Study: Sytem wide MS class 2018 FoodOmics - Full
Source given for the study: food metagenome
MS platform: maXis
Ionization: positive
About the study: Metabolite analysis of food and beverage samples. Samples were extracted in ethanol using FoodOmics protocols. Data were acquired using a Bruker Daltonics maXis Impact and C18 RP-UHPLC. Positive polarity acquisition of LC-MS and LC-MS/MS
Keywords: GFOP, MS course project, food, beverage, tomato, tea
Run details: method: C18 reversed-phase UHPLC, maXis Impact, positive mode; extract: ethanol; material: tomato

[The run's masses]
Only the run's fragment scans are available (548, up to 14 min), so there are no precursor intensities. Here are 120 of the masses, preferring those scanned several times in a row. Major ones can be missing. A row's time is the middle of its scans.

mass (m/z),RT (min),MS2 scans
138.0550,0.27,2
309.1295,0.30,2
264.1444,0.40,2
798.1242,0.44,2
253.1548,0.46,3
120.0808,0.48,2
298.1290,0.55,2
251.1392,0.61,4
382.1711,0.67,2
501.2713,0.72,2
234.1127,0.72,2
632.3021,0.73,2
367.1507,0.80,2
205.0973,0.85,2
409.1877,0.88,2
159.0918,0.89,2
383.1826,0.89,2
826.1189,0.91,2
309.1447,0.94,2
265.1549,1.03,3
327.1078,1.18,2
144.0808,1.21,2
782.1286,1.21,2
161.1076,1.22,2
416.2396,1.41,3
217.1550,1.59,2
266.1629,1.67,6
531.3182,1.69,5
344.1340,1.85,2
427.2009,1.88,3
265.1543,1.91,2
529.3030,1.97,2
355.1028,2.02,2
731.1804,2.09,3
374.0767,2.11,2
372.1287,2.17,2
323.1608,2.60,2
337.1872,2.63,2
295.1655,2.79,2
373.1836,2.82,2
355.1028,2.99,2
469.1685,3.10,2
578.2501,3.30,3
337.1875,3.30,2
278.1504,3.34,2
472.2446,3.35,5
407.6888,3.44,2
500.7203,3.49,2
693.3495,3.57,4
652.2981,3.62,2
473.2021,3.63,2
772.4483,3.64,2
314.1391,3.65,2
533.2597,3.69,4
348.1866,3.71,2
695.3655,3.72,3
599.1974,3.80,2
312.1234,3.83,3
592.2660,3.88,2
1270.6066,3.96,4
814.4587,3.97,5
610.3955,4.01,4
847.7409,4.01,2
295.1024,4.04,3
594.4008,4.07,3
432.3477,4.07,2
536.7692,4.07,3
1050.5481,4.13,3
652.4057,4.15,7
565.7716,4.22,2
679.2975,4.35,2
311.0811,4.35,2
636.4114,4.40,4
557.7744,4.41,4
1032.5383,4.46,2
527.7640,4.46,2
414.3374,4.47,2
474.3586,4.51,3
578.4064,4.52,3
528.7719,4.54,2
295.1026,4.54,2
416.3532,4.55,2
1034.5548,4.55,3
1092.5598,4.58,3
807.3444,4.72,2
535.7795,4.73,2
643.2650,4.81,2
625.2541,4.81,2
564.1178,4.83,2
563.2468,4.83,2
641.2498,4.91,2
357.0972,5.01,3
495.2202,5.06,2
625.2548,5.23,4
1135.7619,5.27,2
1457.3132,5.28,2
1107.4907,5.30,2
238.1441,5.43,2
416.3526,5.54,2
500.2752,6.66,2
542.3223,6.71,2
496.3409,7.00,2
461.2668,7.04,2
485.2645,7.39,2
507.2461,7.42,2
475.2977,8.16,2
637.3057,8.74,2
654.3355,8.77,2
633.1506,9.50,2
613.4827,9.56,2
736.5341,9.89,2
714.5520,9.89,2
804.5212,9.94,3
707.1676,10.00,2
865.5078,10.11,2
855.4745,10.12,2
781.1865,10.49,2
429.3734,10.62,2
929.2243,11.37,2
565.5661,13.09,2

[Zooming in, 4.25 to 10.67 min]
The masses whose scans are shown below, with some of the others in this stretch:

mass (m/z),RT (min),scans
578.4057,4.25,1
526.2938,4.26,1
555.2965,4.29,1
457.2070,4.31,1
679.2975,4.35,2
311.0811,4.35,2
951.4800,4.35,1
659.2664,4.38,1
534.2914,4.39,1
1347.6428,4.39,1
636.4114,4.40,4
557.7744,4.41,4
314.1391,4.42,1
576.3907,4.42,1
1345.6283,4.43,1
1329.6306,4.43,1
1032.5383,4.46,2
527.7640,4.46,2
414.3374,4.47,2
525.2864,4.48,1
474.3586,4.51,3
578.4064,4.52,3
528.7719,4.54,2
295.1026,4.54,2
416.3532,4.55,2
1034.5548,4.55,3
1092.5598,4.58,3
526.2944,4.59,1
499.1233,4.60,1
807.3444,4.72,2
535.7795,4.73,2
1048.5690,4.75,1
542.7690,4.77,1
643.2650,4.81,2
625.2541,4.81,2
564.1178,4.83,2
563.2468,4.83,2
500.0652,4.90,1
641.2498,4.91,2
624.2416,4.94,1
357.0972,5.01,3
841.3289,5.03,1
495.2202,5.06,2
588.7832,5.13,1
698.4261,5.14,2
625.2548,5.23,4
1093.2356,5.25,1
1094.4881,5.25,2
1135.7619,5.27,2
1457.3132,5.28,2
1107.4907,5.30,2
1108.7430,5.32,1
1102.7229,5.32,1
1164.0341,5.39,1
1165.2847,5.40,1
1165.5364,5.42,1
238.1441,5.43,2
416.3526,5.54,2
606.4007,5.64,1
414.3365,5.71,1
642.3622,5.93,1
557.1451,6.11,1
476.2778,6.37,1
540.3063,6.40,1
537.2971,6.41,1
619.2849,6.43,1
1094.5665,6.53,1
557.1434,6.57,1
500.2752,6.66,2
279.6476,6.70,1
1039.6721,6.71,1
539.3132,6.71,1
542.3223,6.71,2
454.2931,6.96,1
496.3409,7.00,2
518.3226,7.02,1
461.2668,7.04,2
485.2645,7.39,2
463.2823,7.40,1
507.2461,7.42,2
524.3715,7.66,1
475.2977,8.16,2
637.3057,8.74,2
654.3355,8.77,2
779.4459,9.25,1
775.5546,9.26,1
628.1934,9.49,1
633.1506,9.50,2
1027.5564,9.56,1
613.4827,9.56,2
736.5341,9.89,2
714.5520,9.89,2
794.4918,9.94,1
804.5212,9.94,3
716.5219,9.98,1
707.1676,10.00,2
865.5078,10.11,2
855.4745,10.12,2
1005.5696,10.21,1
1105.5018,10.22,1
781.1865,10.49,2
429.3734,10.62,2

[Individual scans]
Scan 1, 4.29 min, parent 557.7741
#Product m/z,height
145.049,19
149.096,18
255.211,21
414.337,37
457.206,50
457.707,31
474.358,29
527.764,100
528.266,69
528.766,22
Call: Neutral losses: CH2O to 527.764.

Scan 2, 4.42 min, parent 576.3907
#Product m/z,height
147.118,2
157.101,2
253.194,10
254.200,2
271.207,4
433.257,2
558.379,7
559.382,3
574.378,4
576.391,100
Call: Tentatively 3beta-{O-glucopyranosyloxy}-22alphaN-spirosol-5-ene, CC1CCC2(NC1)OC1CC3C4CC=C5CC(OC6OC(CO)C(O)C(O)C6O)CCC5(C)C4CCC3(C)C1C2C or a related isomer (C33H53NO7, [M+H]+). Confidence 0.54.
Peak formulas, by exact mass:
576.391 C33H54NO7+ (precursor)
558.379 C33H52NO6+ (loss of H2O)
253.194 C19H25+
157.101 C12H13+
147.118 C11H15+

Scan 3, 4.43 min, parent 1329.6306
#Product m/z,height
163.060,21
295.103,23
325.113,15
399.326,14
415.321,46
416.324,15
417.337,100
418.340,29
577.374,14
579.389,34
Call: Ion formula probably C61H101O31+. Confidence 0.53.
Peak formulas, by exact mass:
417.337 C27H45O3+
415.321 C27H43O3+
399.326 C27H43O2+
325.113 C12H21O10+
295.103 C11H19O9+
163.060 C6H11O5+

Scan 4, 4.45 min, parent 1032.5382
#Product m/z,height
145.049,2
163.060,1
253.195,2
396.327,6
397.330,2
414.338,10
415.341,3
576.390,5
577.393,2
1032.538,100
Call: C50H82NO21+; most likely C50H81NO21 as [M+H]+. No structure assigned. Confidence 0.91.
Peak formulas, by exact mass:
1032.538 C50H82NO21+ (precursor)
576.390 C33H54NO7+
414.338 C27H44NO2+
396.327 C27H42NO+
253.195 C19H25+
163.060 C6H11O5+
145.049 C6H9O4+
Structure candidates for C50H81NO21 [M+H]+, most likely first:
Dehydrotomatine, CC1CCC2(NC1)OC1CC3C4CC=C5CC(OC6OC(CO)C(OC7OC(CO)C(O)C(OC8OCC(O)C(O)C8O)C7OC7OC(CO)C(O)C(O)C7O)C(O)C6O)CCC5(C)C4CCC3(C)C1C2C, p=0.29
CC1CCC2(C)C(=NC1)OC1CC3C4CCC5CC(OC6OC(CO)C(OC7OC(CO)C(O)C(OC8OCC(O)C(O)C8O)C7OC7OC(CO)C(O)C(O)C7O)C(O)C6O)CCC5(C)C4CCC3(C)C12, p=0.09
CC1CC(O)C2C(C)C3C(CC4C5CC=C6CC(OC7OC(CO)C(OC8OC(CO)C(O)C(OC9OCC(O)C(O)C9O)C8OC8OC(CO)C(O)C(O)C8O)C(O)C7O)CCC6(C)C5CCC43C)N2C1, p=0.06
other, p=0.56

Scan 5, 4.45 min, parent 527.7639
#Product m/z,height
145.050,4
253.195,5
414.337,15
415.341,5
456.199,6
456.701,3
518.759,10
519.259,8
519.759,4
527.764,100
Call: By mass alone: 145.050 C6H9O4+.

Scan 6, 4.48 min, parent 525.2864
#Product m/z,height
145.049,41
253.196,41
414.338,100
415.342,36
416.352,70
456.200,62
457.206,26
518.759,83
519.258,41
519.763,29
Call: No confident match or formula.

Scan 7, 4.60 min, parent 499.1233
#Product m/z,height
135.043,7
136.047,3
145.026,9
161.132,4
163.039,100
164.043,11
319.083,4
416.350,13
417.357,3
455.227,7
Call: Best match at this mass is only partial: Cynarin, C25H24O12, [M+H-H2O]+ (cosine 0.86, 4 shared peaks).

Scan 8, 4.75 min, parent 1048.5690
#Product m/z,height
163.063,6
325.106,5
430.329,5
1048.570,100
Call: Ion formula probably C51H86NO21+. Confidence 0.64.
Peak formulas, by exact mass:
1048.570 C51H86NO21+ (precursor)
325.106 C19H17O5+
163.063 C9H9NO2+•
Structure candidates for C51H85NO21 [M+H]+, most likely first:
Commersonine, CC1CCC2C(C)C3C(CC4C5CCC6CC(OC7OC(CO)C(OC8OC(CO)C(O)C(OC9OC(CO)C(O)C(O)C9O)C8OC8OC(CO)C(O)C(O)C8O)C(O)C7O)CCC6(C)C5CCC43C)N2C1, p=0.40
other, p=0.60

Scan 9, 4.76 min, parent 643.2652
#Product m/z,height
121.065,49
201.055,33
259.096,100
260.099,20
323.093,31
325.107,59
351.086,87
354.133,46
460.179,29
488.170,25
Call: C36H39N2O9+; most likely C36H38N2O9 as [M+H]+. No structure assigned. Confidence 0.84.
Peak formulas, by exact mass:
488.170 C28H26NO7+
460.179 C30H24N2O3+•
354.133 C20H20NO5+
351.086 C20H15O6+
325.107 C19H17O5+
323.093 C22H13NO2+•
259.096 C15H15O4+
201.055 C12H9O3+
121.065 C8H9O+
Structure candidates for C36H38N2O9 [M+H]+, most likely first:
COc1cc(C=CC(=O)NCCc2ccc(O)cc2)cc(OC(C(=O)NCCc2ccc(O)cc2)C(O)c2ccc(O)c(OC)c2)c1, p=0.12
Cannabisin E, COc1cc(C(O)C(Oc2ccc(C=CC(=O)NCCc3ccc(O)cc3)cc2OC)C(=O)NCCc2ccc(O)cc2)ccc1O, p=0.08
COc1cc(C=C(C(=O)NCCc2ccc(O)cc2)C(C(=O)NCCc2ccc(O)cc2)C(O)c2ccc(O)c(OC)c2)ccc1O (in silico), p=0.04
other, p=0.76

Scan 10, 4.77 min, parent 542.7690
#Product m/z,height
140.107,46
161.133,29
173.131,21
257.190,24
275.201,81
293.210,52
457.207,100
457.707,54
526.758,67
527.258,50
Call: By mass alone: 161.133 C12H17+.

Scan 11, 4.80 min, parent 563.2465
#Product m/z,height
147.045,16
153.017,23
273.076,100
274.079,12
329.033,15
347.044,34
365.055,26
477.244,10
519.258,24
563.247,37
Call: C27H40NaO11+; most likely C27H40O11 as [M+Na]+. No structure assigned. Another ion of the same compound would help confirm this. Confidence 0.73.
Peak formulas, by exact mass:
563.247 C27H40NaO11+ (precursor)
519.258 C26H40NaO9+ (loss of CO2)
477.244 C24H38NaO8+ (loss of C3H2O3)
273.076 C15H13O5+
147.045 C9H7O2+

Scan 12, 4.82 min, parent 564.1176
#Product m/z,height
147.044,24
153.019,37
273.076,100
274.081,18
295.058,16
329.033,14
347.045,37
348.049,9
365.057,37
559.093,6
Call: Candidate ion formulas, none certain: C25H26NO12S+ 0.78. Assuming C25H26NO12S+: assigned product ions: 329.033 C13H13O8S+, 295.058 C21H11S+, 273.076 C15H13O5+, 153.019 C7H5O4+, 147.044 C9H7O2+.

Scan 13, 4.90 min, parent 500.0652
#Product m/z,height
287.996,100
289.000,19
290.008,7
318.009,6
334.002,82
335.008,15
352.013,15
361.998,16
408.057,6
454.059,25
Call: Ion formula probably C23H18NO10S+. Confidence 0.61.
Peak formulas, by exact mass:
454.059 C22H16NO8S+ (loss of CH2O2)
361.998 C15H8NO8S+
352.013 C14H10NO8S+
334.002 C14H8NO7S+

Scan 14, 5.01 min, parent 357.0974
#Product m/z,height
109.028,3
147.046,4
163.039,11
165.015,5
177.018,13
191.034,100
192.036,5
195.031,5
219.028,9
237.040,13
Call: C19H17O7+; most likely C19H16O7 as [M+H]+. No structure assigned. Confidence 0.91.
Peak formulas, by exact mass:
237.040 C11H9O6+
191.034 C10H7O4+
177.018 C9H5O4+
163.039 C9H7O3+

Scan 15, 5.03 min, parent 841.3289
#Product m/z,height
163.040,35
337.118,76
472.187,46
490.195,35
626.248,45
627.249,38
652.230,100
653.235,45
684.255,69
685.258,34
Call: Ion formula probably C44H49N4O13+. Confidence 0.50.
Peak formulas, by exact mass:
684.255 C37H38N3O10+
652.230 C36H34N3O9+
626.248 C35H36N3O8+
490.195 C24H30N2O9+•
472.187 C27H26N3O5+
337.118 C19H17N2O4+

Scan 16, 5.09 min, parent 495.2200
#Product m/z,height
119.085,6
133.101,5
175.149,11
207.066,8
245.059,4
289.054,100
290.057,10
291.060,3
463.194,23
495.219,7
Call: Neutral losses: CH4O to 463.194. By mass alone: 133.101 C10H13+. Candidate ion formulas, none certain: C23H36NaO10+ 0.44.

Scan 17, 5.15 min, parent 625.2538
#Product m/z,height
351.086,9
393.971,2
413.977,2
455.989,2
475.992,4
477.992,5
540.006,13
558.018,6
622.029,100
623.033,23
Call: Ion formula probably C36H37N2O8+. Much of the strong signal is not assigned to this ion.

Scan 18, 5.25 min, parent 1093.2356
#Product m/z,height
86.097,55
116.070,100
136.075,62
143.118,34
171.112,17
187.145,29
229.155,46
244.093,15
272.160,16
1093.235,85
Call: By mass alone: 143.118 C7H15N2O+, 136.075 C8H10NO+, 116.070 C5H10NO2+, 86.097 C5H12N+. Possible markers: 136.075 (tyrosine immonium), 86.097 (leucine or isoleucine immonium).

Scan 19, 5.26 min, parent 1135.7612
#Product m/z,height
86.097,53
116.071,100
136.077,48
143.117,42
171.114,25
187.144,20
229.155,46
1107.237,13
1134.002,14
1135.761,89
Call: By mass alone: 116.071 C5H10NO2+, 86.097 C5H12N+. Possible markers: 86.097 (leucine or isoleucine immonium).

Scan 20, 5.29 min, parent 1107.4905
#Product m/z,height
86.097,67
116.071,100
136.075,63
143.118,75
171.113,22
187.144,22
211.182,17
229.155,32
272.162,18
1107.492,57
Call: By mass alone: 171.113 C8H15N2O2+, 143.118 C7H15N2O+, 136.075 C8H10NO+, 116.071 C5H10NO2+, 86.097 C5H12N+. Possible markers: 136.075 (tyrosine immonium), 86.097 (leucine or isoleucine immonium).

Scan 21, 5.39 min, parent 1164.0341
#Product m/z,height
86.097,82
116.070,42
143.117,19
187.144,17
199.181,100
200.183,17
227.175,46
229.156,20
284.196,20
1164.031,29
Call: By mass alone: 116.070 C5H10NO2+, 86.097 C5H12N+. Possible markers: 86.097 (leucine or isoleucine immonium).

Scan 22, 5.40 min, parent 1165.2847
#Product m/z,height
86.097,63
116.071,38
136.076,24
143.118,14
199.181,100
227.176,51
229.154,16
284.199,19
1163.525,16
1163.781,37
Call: By mass alone: 143.118 C7H15N2O+, 136.076 C8H10NO+, 116.071 C5H10NO2+, 86.097 C5H12N+. Possible markers: 136.076 (tyrosine immonium), 86.097 (leucine or isoleucine immonium).

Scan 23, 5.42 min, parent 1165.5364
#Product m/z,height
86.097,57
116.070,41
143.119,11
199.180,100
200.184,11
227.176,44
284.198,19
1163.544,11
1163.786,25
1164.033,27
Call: By mass alone: 143.119 C7H15N2O+, 116.070 C5H10NO2+, 86.097 C5H12N+. Possible markers: 86.097 (leucine or isoleucine immonium).

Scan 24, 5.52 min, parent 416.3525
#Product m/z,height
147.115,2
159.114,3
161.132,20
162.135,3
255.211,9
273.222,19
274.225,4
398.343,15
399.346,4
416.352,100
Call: [M+H]+ of C27H45NO2: Tomatidine, CC1CCC2(NC1)OC1CC3C4CCC5CC(O)CCC5(C)C4CCC3(C)C1C2C, or an isomer much like it. Confidence 0.98.
Peak formulas, by exact mass:
416.352 C27H46NO2+ (precursor)
398.343 C27H44NO+ (loss of H2O)
273.222 C19H29O+
255.211 C19H27+
161.132 C12H17+
Structure candidates for C27H45NO2 [M+H]+, most likely first:
Tomatidine, CC1CCC2(NC1)OC1CC3C4CCC5CC(O)CCC5(C)C4CCC3(C)C1C2C, p=0.45
other, p=0.55

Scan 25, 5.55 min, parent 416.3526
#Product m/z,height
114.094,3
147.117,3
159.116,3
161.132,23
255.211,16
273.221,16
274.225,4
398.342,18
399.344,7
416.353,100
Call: Level 2: Tomatidine | C27H45NO2 | [M+H]+ | C12CC3OC4(CCC(C)CN4)C(C)C3C1(C)CCC1C2CCC2CC(O)CCC21C.
Peak formulas, by exact mass:
416.353 C27H46NO2+ (precursor)
398.342 C27H44NO+ (loss of H2O)
273.221 C19H29O+
255.211 C19H27+
161.132 C12H17+
159.116 C12H15+
147.117 C11H15+

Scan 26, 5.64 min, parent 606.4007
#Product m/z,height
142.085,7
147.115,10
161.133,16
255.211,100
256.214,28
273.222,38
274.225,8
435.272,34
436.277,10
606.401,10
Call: Ion formula probably C34H56NO8+. Confidence 0.76. Class: Steroids and steroid derivatives.
Peak formulas, by exact mass:
606.401 C34H56NO8+ (precursor)
273.222 C19H29O+
255.211 C19H27+
161.133 C12H17+

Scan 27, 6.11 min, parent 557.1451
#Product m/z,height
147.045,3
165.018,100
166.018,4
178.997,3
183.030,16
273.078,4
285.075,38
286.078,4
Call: Composition C31H25O10+; not identified further. Confidence 0.95.
Peak formulas, by exact mass:
165.018 C8H5O4+

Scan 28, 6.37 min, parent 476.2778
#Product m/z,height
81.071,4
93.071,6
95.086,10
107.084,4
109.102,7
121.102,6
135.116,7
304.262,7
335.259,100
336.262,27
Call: Lipid: LPE 18:3 (C23H42NO7P, [M+H]+).
Peak formulas, by exact mass:
335.259 C21H35O3+
135.116 C10H15+
121.102 C9H13+
109.102 C8H13+
95.086 C7H11+
93.071 C7H9+
81.071 C6H9+

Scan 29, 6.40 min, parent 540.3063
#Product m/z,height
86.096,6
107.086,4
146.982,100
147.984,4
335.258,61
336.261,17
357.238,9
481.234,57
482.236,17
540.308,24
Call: C26H48NNaO7P+; most likely C26H48NO7P as [M+Na]+. No structure assigned. Confidence 0.98. Class: Glycerophospholipids.
Peak formulas, by exact mass:
540.308 C26H48NNaO7P+ (precursor)
481.234 C23H39NaO7P+ (loss of C3H9N)
335.258 C21H35O3+
146.982 C2H5NaO4P+
86.096 C5H12N+

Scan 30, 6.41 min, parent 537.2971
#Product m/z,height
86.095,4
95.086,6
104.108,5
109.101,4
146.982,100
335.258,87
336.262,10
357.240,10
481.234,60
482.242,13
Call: Neutral losses: C4H8 to 481.234. By mass alone: 95.086 C7H11+.

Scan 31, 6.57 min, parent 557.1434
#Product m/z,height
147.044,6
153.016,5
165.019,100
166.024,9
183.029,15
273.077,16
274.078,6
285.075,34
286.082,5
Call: Composition C31H25O10+; not identified further. Confidence 0.95.
Peak formulas, by exact mass:
285.075 C16H13O5+
183.029 C8H7O5+
165.019 C8H5O4+
147.044 C9H7O2+

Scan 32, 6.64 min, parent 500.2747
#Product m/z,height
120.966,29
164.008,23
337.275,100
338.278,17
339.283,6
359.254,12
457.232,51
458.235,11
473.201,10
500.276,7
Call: [M+Na]+ of LPE 18:2, C23H44NO7P. Confidence 0.92.
Peak formulas, by exact mass:
500.276 C23H44NNaO7P+ (precursor)
457.232 C21H39NaO7P+ (loss of C2H5N)
359.254 C21H36NaO3+
164.008 C2H8NNaO4P+

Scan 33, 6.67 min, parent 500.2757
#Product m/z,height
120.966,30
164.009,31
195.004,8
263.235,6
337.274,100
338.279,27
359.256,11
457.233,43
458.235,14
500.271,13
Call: [M+Na]+ of LPE 18:2, C23H44NO7P. Confidence 0.92.
Peak formulas, by exact mass:
500.271 C23H44NNaO7P+ (precursor)
457.233 C21H39NaO7P+ (loss of C2H5N)
359.256 C21H36NaO3+
337.274 C21H37O3+
263.235 C16H32NaO+
164.009 C2H8NNaO4P+

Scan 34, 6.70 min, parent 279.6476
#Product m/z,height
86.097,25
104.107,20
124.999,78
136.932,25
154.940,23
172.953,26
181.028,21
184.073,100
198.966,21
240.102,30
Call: Unknown.

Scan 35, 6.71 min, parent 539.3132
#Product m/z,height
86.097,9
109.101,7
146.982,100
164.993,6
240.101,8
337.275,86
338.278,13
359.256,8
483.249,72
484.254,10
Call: Neutral losses: C4H8 to 483.249. By mass alone: 109.101 C8H13+, 86.097 C5H12N+.

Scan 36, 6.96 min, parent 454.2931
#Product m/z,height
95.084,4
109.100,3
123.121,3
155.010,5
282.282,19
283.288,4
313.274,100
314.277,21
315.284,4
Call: Lipid: LPE 16:0 (C21H44NO7P, [M+H]+).
Peak formulas, by exact mass:
313.274 C19H37O3+
155.010 C3H8O5P+

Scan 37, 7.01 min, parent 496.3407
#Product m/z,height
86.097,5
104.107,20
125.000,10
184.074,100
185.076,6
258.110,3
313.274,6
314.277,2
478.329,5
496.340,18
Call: [M+H]+ of LPC 16:0, C24H50NO7P (rule-based lipid annotation).
Peak formulas, by exact mass:
496.340 C24H51NO7P+ (precursor)
478.329 C24H49NO6P+ (loss of H2O)
313.274 C19H37O3+
184.074 C5H15NO4P+
125.000 C2H6O4P+
104.107 C5H14NO+
86.097 C5H12N+

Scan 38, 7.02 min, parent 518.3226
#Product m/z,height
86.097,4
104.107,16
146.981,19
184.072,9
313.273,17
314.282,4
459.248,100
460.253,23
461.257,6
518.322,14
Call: Appears at about the same time as scan 37, and together they fit one molecule, C24H50NO7P, as [M+H]+ there and [M+Na]+ here. [M+Na]+ of LPC 16:0, C24H50NO7P. Confidence 0.96.
Peak formulas, by exact mass:
518.322 C24H50NNaO7P+ (precursor)
459.248 C21H41NaO7P+ (loss of C3H9N)
313.273 C19H37O3+
146.981 C2H5NaO4P+
104.107 C5H14NO+

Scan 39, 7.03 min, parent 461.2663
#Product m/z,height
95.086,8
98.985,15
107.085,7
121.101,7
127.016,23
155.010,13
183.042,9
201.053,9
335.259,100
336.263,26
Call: C23H42O7P+; most likely C23H41O7P as [M+H]+. No structure assigned. Confidence 0.99.
Peak formulas, by exact mass:
335.259 C21H35O3+
201.053 C5H14O6P+
183.042 C5H12O5P+
155.010 C3H8O5P+
127.016 C2H8O4P+
121.101 C9H13+
107.085 C8H11+
98.985 H4O4P+
95.086 C7H11+
Structure candidates for C23H41O7P [M+H]+, most likely first:
CCC=CCC=CCC=CCCCCCCCC(=O)OCC(O)COP(=O)(O)OCC, p=0.44
CCC=CCC=CCC=CCCCCCCCC(=O)OC(CO)COP(=O)(O)OCC (in silico), p=0.04
other, p=0.52

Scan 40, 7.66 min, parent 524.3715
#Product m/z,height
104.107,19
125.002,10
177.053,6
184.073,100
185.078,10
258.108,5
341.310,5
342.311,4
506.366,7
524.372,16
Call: Fragments are those of a lysophosphatidylcholine. Mass fits LPC 18:0, C26H54NO7P, as [M+H]+. Branching and the place of the chain on the backbone are not determined.
Peak formulas, by exact mass:
524.372 C26H55NO7P+ (precursor)
184.073 C5H15NO4P+
104.107 C5H14NO+

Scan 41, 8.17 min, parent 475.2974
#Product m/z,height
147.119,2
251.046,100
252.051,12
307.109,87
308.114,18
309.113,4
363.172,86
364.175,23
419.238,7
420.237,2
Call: C28H44O4P+; most likely C28H43O4P as [M+H]+. No structure assigned. Confidence 0.90.
Peak formulas, by exact mass:
363.172 C20H28O4P+
307.109 C16H20O4P+
251.046 C12H12O4P+

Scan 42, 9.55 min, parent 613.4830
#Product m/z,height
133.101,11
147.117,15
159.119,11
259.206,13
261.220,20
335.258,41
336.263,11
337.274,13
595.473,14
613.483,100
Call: C39H65O5+; most likely C39H64O5 as [M+H]+. No structure assigned. Confidence 0.94.
Peak formulas, by exact mass:
613.483 C39H65O5+ (precursor)
595.473 C39H63O4+ (loss of H2O)
337.274 C21H37O3+
335.258 C21H35O3+
259.206 C18H27O+
147.117 C11H15+
133.101 C10H13+

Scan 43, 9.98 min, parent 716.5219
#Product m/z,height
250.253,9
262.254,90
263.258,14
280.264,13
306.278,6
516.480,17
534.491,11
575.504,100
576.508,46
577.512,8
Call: PE 34:2, C39H74NO8P, [M+H]+; phosphatidylethanolamine by its class-specific fragments.
Peak formulas, by exact mass:
575.504 C37H67O4+
306.278 C20H36NO+
280.264 C18H34NO+
262.254 C18H32N+
250.253 C17H32N+

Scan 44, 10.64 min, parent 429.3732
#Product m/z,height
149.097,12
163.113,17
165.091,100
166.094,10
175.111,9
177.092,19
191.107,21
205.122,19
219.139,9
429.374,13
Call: Composition C29H49O2+; not identified further. Confidence 0.98.
Peak formulas, by exact mass:
429.374 C29H49O2+ (precursor)
219.139 C14H19O2+
205.122 C13H17O2+
191.107 C12H15O2+
177.092 C11H13O2+
175.111 C12H15O+
165.091 C10H13O2+
149.097 C10H13O+
Structure candidates for C29H48O2 [M+H]+, most likely first:
Cc1c(C)c2c(c(C)c1O)CCC(C)(C=CCC(C)CCCC(C)CCCC(C)C)O2, p=0.26
other, p=0.74

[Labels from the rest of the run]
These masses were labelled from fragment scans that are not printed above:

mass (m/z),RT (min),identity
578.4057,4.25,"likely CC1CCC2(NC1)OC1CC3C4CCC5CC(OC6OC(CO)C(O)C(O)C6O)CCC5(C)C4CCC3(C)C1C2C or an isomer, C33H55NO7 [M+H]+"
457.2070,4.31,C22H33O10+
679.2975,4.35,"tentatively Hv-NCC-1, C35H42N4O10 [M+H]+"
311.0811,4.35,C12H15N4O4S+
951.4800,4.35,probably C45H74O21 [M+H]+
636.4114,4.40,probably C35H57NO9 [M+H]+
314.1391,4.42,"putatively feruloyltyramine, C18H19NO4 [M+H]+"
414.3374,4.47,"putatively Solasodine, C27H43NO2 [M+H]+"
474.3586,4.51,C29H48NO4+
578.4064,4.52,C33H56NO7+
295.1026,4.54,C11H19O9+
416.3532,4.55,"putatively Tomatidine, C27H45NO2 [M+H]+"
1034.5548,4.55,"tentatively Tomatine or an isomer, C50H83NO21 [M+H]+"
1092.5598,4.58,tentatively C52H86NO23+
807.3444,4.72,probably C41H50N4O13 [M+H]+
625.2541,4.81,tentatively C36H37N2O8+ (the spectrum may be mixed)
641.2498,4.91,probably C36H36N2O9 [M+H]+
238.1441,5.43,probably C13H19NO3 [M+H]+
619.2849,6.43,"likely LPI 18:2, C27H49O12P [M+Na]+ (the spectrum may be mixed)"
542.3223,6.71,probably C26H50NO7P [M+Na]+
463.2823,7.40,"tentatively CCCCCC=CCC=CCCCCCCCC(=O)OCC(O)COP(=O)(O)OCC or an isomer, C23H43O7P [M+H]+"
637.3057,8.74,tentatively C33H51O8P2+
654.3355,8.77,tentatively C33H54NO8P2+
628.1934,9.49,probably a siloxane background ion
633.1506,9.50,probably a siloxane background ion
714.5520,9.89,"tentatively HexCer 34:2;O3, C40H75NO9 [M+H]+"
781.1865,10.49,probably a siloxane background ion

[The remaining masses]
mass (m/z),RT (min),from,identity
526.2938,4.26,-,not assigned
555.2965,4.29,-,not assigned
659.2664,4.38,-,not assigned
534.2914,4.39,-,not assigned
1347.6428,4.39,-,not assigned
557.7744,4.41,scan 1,not assigned
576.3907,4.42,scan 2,"tentatively 3beta-{O-glucopyranosyloxy}-22alphaN-spirosol-5-ene or an isomer, C33H53NO7 [M+H]+"
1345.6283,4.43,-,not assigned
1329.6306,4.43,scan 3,tentatively C61H101O31+
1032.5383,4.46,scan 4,probably C50H81NO21 [M+H]+
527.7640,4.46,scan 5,not assigned
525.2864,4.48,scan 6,not assigned
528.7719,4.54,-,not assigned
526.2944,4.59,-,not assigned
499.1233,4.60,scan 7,not assigned
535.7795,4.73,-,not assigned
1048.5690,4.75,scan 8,tentatively C51H86NO21+
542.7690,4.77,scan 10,not assigned
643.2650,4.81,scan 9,probably C36H38N2O9 [M+H]+
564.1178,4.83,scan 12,not assigned
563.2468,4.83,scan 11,probably C27H40O11 [M+Na]+
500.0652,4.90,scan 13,tentatively C23H18NO10S+
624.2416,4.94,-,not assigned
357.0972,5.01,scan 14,probably C19H16O7 [M+H]+
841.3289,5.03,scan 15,tentatively C44H49N4O13+
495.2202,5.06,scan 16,not assigned
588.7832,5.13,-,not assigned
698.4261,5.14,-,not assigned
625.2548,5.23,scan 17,tentatively C36H37N2O8+ (the spectrum may be mixed)
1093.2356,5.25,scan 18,not assigned
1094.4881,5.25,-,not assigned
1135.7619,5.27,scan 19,not assigned
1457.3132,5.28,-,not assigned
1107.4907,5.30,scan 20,not assigned
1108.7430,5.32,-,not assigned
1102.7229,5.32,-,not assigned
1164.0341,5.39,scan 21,not assigned
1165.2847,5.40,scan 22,not assigned
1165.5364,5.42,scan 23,not assigned
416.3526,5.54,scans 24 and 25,"Tomatidine or an isomer, C27H45NO2 [M+H]+"
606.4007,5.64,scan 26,tentatively C34H56NO8+
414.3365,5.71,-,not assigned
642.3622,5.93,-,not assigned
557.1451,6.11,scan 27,C31H25O10+
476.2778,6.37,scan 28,"LPE 18:3, C23H42NO7P [M+H]+"
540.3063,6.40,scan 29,probably C26H48NO7P [M+Na]+
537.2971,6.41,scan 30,not assigned
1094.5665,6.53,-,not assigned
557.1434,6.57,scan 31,C31H25O10+
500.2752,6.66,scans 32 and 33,"LPE 18:2, C23H44NO7P [M+Na]+"
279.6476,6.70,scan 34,not assigned
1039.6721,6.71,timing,probably [2M+H]+ of the molecule that gives 542.3223 (C26H50NO7P)
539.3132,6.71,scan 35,not assigned
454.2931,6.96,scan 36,"LPE 16:0, C21H44NO7P [M+H]+"
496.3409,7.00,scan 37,"LPC 16:0, C24H50NO7P [M+H]+"
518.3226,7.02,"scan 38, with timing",probably [M+Na]+ of the molecule that gives 496.3409 (LPC 16:0)
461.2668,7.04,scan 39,probably C23H41O7P [M+H]+
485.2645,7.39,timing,probably [M+Na]+ of the molecule that gives 463.2823 (tentatively CCCCCC=CCC=CCCCCCCCC(=O)OCC(O)COP(=O)(O)OCC or an isomer)
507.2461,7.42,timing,probably [M+2Na-H]+ of the molecule that gives 463.2823 (tentatively CCCCCC=CCC=CCCCCCCCC(=O)OCC(O)COP(=O)(O)OCC or an isomer)
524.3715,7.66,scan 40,"LPC 18:0, C26H54NO7P [M+H]+"
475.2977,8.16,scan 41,probably C28H43O4P [M+H]+
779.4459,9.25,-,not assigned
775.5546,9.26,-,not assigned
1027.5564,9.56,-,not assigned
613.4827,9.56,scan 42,probably C39H64O5 [M+H]+
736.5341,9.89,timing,probably [M+Na]+ of the molecule that gives 714.5520 (tentatively HexCer 34:2;O3)
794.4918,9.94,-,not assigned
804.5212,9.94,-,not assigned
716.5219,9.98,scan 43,"PE 34:2, C39H74NO8P [M+H]+"
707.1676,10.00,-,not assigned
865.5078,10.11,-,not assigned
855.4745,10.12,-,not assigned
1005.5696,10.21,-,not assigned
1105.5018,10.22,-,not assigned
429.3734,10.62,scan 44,C29H49O2+

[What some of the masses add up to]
- At 6.71 min, 2 masses probably come from one molecule, C26H50NO7P: 542.3223 [M+Na]+ and 1039.6721 [2M+H]+.
- At 7.00 min, 2 masses probably come from one molecule, LPC 16:0 (C24H50NO7P): 496.3409 [M+H]+ and 518.3226 [M+Na]+.
- At 7.40 min, 3 masses probably come from one molecule, tentatively CCCCCC=CCC=CCCCCCCCC(=O)OCC(O)COP(=O)(O)OCC or an isomer (C23H43O7P): 463.2823 [M+H]+, 485.2645 [M+Na]+ and 507.2461 [M+2Na-H]+.
- At 9.89 min, 2 masses probably come from one molecule, tentatively HexCer 34:2;O3 (C40H75NO9): 714.5520 [M+H]+ and 736.5341 [M+Na]+.